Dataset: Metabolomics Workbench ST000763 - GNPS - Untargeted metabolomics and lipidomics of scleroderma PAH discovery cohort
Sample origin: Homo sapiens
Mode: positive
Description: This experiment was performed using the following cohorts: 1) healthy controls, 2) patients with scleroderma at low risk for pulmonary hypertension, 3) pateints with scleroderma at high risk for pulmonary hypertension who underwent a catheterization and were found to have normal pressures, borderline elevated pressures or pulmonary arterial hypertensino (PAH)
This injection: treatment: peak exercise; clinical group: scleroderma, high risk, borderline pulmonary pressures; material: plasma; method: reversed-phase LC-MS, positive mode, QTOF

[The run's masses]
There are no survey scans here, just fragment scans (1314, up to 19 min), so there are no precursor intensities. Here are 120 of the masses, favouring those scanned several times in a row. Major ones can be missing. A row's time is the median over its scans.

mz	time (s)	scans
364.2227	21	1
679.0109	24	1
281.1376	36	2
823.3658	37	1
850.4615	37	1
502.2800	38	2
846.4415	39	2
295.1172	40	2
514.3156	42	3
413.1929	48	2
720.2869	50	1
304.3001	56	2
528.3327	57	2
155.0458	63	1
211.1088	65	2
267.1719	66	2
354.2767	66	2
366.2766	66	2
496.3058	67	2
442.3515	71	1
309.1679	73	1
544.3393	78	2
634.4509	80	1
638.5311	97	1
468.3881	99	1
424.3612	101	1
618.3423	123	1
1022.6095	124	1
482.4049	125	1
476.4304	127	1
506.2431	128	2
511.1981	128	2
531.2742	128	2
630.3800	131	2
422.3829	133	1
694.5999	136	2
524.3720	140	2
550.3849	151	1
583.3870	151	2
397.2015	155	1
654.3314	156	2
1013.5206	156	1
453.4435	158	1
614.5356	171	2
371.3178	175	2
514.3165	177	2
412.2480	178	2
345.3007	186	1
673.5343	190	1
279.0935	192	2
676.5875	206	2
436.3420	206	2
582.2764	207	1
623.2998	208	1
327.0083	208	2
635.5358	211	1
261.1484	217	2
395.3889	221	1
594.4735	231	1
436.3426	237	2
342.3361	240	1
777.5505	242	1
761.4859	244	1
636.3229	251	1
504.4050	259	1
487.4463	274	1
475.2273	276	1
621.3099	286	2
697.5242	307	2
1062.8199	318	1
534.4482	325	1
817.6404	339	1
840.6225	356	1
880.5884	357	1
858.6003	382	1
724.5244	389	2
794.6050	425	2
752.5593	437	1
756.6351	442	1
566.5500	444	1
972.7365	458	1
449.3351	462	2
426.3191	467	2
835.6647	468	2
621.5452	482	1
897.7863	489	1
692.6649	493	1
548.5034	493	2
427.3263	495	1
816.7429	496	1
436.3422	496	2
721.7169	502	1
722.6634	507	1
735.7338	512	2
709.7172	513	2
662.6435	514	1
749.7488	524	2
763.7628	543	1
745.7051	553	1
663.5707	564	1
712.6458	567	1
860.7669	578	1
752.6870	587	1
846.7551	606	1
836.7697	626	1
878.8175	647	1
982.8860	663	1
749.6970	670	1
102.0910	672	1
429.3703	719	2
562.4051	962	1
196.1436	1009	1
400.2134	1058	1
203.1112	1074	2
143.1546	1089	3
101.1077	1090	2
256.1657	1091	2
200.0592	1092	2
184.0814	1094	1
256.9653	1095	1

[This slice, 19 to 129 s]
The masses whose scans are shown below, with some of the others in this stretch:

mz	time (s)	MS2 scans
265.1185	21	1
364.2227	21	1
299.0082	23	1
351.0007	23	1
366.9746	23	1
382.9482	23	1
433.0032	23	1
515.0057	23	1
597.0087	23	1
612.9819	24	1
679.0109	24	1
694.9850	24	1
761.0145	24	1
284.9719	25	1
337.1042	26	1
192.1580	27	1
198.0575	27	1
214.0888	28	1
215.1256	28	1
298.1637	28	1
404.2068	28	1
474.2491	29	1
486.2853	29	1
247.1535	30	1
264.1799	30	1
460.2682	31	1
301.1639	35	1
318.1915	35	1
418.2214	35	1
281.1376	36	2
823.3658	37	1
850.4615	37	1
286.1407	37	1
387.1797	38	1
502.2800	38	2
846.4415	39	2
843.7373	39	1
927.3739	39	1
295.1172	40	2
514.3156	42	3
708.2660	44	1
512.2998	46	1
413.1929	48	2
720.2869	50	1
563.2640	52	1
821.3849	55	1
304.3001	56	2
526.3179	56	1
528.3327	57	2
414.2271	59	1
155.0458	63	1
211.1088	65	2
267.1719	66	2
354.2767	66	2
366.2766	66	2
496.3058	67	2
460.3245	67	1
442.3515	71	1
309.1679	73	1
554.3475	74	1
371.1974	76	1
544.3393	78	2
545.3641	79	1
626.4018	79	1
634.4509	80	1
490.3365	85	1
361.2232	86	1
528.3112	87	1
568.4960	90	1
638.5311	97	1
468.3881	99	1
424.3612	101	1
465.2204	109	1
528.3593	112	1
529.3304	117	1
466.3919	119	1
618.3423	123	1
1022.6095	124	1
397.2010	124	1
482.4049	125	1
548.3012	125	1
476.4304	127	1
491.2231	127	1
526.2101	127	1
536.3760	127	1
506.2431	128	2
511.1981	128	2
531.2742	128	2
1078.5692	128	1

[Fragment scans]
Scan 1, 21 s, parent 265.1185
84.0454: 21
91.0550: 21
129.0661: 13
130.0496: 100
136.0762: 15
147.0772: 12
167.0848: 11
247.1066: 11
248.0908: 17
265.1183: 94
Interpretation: Tentative: Phenylacetylglutamine (C13H16N2O4, [M+H]+), c1ccc(CC(=O)NC(CCC(N)=O)C(=O)O)cc1, or a close isomer.

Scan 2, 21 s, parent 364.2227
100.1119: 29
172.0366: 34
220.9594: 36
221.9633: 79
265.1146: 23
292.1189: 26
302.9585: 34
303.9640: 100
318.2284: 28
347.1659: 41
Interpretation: Fragments with one fitting formula: 100.1119 C6H14N+.

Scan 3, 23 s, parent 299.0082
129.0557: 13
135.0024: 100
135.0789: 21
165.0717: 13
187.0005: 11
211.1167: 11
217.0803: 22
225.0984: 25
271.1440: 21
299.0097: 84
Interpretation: Fragments with one fitting formula: 129.0557 C6H9O3+.

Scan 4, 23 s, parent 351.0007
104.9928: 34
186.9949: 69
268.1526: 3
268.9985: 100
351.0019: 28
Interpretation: Probably not a sample metabolite as such: salt cluster ion, C8H12O8Na5+.

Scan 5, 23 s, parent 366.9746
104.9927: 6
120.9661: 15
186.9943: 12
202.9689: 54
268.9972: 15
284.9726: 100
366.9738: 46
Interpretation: Reads as inorganic or metal-containing ion.

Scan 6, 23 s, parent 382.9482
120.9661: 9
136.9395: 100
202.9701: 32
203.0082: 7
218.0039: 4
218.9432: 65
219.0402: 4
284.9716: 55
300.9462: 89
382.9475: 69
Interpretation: Reads as inorganic or metal-containing ion.

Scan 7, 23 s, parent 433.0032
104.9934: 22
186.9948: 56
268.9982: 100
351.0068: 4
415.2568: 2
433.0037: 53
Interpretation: Probably not a sample metabolite as such: salt cluster ion, C10H15O10Na6+.

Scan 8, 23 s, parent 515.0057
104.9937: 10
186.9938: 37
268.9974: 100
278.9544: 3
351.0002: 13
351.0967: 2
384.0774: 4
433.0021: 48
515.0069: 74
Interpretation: Probably not a sample metabolite as such: salt cluster ion, C12H18O12Na7+.

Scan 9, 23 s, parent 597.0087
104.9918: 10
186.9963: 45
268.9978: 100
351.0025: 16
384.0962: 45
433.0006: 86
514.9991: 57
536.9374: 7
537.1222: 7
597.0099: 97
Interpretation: Probably not a sample metabolite as such: salt cluster ion, C14H21O14Na8+.

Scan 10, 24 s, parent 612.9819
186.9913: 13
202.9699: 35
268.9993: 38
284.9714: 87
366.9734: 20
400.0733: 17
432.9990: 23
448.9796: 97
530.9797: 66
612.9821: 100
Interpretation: Reads as inorganic or metal-containing ion.

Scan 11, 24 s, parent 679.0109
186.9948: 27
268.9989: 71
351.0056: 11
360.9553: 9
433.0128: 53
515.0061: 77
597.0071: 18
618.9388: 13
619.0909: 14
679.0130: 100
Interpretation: Probably not a sample metabolite as such: salt cluster ion, C16H24O16Na9+.

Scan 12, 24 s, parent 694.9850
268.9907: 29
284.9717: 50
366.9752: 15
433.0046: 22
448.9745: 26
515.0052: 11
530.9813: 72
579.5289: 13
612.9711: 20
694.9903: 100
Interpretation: Probably not a sample metabolite as such: salt cluster ion, C14H24O18PNa8+.

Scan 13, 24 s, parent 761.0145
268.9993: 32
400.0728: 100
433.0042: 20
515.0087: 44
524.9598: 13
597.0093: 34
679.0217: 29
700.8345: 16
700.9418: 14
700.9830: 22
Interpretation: Probably not a sample metabolite as such: salt cluster ion, C18H27O18Na10+. This scan alone may not settle the call.

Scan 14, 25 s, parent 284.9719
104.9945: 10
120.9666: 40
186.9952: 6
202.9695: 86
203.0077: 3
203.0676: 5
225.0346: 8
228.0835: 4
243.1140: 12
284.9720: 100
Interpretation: Reads as inorganic or metal-containing ion.

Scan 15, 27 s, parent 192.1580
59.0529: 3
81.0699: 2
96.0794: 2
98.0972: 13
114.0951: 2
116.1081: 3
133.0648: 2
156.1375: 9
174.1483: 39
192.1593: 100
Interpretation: Losses from the precursor: H2O to 174.1483, 2 H2O to 156.1375. [M+H]+ of C9H21NO3, probably Triisopropanolamine, CC(O)CN(CC(C)O)CC(C)O. Likely class: Organonitrogen compounds.
Chance of each structure for C9H21NO3 [M+H]+: Triisopropanolamine, CC(O)CN(CC(C)O)CC(C)O: 0.87 | not listed: 0.13

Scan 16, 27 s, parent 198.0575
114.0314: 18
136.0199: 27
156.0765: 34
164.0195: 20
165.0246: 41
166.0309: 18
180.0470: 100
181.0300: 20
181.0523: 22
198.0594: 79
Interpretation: Losses from the precursor: NH3 to 181.0300, H2O to 180.0470. Ion formula probably C9H12NO2S+. This spectrum alone may not be enough to confirm it.

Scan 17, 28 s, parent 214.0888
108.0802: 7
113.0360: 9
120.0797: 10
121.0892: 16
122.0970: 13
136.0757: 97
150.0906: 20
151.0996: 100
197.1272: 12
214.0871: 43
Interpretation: Likely formula C10H15NO2S ([M+H]+, ion C10H16NO2S+). Likely class: Pyridines and derivatives.
Chance of each structure for C10H15NO2S [M+H]+: 4-methoxy-3,5-dimethyl-2-(methylsulfinylmethyl)pyridine, COc1c(C)cnc(CS(C)=O)c1C: 0.45 | not listed: 0.55

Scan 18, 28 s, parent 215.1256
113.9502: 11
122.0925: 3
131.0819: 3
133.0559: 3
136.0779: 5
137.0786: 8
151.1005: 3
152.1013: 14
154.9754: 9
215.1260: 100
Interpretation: Losses from the precursor: C6H6 to 137.0786. Ion formula C9H20NaO4+; adduct and structure open. This ion alone may not settle the call.

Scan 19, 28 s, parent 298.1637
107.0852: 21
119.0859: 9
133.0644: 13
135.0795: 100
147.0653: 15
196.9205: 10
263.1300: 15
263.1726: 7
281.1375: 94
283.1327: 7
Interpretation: Losses from the precursor: NH3 to 281.1375. Fragments with one fitting formula: 119.0859 C9H11+, 107.0852 C8H11+. Formula candidates: C15H24NO5+, score 0.57; C13H25NNaO5+, score 0.24. If right, neutral C15H20O5, [M+NH4]+.

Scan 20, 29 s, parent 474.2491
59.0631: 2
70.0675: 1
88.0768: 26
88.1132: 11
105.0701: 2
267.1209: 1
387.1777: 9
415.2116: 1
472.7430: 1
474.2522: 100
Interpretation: Assigned ions: 88.1132 C5H14N+, 88.0768 C4H10NO+. Likely formula C27H31N5O3 ([M+H]+, ion C27H32N5O3+).

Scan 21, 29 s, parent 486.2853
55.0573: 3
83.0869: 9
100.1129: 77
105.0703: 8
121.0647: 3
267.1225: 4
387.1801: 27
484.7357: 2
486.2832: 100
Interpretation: Formula candidates: C28H40NO6+, score 0.61. Under C28H40NO6+: peaks explained: 387.1801 C22H27O6+, 267.1225 C14H19O5+, 105.0703 C8H9+, 100.1129 C6H14N+.

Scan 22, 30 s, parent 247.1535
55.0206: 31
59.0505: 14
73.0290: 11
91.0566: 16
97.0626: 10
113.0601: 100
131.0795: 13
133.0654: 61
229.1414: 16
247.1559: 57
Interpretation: Likely formula C12H22O5 ([M+H]+, ion C12H23O5+). This scan alone may not settle the call.

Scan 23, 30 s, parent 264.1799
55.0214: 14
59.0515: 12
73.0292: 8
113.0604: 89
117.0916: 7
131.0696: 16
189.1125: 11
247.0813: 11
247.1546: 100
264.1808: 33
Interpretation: Comes out with scan 22, and the two masses fit one molecule, C12H22O5, as [M+H]+ there and [M+NH4]+ here. The ion is then C12H26NO5+.

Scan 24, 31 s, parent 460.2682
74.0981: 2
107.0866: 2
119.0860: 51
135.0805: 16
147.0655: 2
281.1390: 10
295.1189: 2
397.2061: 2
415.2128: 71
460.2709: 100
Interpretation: Losses from the precursor: C2H7N to 415.2128. Ion formula probably C26H38NO6+.

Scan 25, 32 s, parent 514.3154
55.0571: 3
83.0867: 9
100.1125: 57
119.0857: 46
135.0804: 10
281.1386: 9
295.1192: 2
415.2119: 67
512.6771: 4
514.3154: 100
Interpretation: Fragments with one fitting formula: 119.0857 C9H11+, 100.1125 C6H14N+. Formula candidates: C30H44NO6+, score 0.37.

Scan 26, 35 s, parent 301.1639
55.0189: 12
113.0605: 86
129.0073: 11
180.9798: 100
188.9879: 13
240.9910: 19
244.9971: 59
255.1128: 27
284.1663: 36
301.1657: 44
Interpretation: Fragments with one fitting formula: 113.0605 C6H9O2+, 55.0189 C3H3O+.

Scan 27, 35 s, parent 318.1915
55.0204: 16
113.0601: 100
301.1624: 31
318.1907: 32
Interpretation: Fragments with one fitting formula: 113.0601 C6H9O2+.

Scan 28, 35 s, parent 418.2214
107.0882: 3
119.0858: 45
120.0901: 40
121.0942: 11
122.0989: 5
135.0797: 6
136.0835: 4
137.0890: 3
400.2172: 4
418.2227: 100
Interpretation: Ion formula probably C23H32NO6+. This spectrum alone may not be enough to confirm it.

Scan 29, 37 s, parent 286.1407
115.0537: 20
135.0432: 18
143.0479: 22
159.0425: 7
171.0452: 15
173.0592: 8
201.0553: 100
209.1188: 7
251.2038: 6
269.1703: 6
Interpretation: Fragments with one fitting formula: 115.0537 C9H7+. Formula candidates: C10H25NO6P+, score 0.22.

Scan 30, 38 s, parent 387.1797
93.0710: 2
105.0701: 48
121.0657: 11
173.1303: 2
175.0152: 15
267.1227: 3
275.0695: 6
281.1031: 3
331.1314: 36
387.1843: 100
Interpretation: Fragments with one fitting formula: 121.0657 C8H9O+, 105.0701 C8H9+.

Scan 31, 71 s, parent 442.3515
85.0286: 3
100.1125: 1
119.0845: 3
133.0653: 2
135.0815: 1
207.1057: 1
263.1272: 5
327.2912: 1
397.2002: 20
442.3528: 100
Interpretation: Fragments with one fitting formula: 135.0815 C9H11O+, 85.0286 C4H5O2+.

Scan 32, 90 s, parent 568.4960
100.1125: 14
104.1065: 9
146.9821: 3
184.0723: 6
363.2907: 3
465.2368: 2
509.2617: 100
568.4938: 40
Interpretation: Fragments with one fitting formula: 104.1065 C5H14NO+, 100.1125 C6H14N+.

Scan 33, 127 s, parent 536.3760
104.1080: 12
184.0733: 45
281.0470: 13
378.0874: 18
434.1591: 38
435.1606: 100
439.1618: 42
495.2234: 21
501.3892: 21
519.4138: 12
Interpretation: Ion formula C27H55NO7P+; adduct and structure open.

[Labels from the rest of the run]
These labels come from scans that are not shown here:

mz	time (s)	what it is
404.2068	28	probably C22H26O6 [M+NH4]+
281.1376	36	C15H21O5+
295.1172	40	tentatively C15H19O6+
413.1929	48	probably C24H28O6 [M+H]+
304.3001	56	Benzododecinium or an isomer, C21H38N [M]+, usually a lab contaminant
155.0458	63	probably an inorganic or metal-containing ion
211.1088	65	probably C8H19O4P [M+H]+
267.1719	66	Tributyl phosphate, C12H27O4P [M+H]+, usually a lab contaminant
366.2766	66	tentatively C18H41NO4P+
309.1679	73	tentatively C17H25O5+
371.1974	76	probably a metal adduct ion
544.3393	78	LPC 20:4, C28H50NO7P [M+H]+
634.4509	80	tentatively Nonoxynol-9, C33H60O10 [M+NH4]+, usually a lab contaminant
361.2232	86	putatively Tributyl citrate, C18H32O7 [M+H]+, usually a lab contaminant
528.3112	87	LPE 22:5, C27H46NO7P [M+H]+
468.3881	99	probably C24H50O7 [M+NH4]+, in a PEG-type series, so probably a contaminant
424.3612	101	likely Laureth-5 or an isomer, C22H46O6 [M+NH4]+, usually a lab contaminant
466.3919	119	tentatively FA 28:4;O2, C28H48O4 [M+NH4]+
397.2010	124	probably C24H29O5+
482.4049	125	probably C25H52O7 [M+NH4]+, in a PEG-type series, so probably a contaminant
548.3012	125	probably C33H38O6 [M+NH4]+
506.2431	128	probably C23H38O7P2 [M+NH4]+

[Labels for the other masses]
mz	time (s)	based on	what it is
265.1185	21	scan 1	tentatively Phenylacetylglutamine or an isomer, C13H16N2O4 [M+H]+
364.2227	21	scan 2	not assigned
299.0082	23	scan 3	not assigned
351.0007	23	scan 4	probably a salt cluster ion
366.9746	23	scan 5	probably an inorganic or metal-containing ion
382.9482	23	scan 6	probably an inorganic or metal-containing ion
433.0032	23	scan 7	probably a salt cluster ion
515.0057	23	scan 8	probably a salt cluster ion
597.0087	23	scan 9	probably a salt cluster ion
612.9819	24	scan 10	probably an inorganic or metal-containing ion
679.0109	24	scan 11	probably a salt cluster ion
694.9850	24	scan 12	probably a salt cluster ion
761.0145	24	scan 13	probably a salt cluster ion
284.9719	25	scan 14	probably an inorganic or metal-containing ion
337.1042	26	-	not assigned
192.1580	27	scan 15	likely Triisopropanolamine, C9H21NO3 [M+H]+, usually a lab contaminant
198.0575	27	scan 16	tentatively C9H12NO2S+
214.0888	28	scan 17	probably C10H15NO2S [M+H]+
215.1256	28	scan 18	probably C9H20NaO4+
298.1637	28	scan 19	not assigned
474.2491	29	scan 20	probably C27H31N5O3 [M+H]+
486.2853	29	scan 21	not assigned
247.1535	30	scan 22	probably C12H22O5 [M+H]+
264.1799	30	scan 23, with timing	probably [M+NH4]+ of the molecule that gives 247.1535 (C12H22O5)
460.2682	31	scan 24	tentatively C26H38NO6+
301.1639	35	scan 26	not assigned
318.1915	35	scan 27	not assigned
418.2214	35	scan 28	tentatively C23H32NO6+
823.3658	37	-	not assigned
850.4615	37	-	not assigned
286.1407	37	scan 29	not assigned
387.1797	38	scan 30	not assigned
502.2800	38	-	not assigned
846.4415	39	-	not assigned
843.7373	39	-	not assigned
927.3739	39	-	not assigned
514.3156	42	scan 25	not assigned
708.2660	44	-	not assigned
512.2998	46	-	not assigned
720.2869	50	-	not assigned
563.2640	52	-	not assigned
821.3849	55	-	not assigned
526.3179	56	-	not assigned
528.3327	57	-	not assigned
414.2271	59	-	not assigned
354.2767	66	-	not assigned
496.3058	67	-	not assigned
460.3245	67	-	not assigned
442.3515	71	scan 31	not assigned
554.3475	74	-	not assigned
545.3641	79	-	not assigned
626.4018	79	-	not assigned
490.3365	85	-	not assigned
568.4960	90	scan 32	not assigned
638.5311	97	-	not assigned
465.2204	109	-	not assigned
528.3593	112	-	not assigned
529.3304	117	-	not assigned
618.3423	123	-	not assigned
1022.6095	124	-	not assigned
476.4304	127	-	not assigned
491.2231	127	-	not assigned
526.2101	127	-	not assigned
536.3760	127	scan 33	probably C27H55NO7P+
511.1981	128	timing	probably [M+Na]+ of the molecule that gives 506.2431 (C23H38O7P2)
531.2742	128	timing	probably [M+H]+ of the molecule that gives 548.3012 (C33H38O6)
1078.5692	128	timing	probably [2M+NH4]+ of the molecule that gives 548.3012 (C33H38O6)

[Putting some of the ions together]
- At 30 s, 2 masses probably come from one molecule, C12H22O5: 247.1535 [M+H]+ and 264.1799 [M+NH4]+.
- At 125 s, 3 masses probably come from one molecule, C33H38O6: 548.3012 [M+NH4]+, 531.2742 [M+H]+ and 1078.5692 [2M+NH4]+.
- At 128 s, 2 masses probably come from one molecule, C23H38O7P2: 506.2431 [M+NH4]+ and 511.1981 [M+Na]+.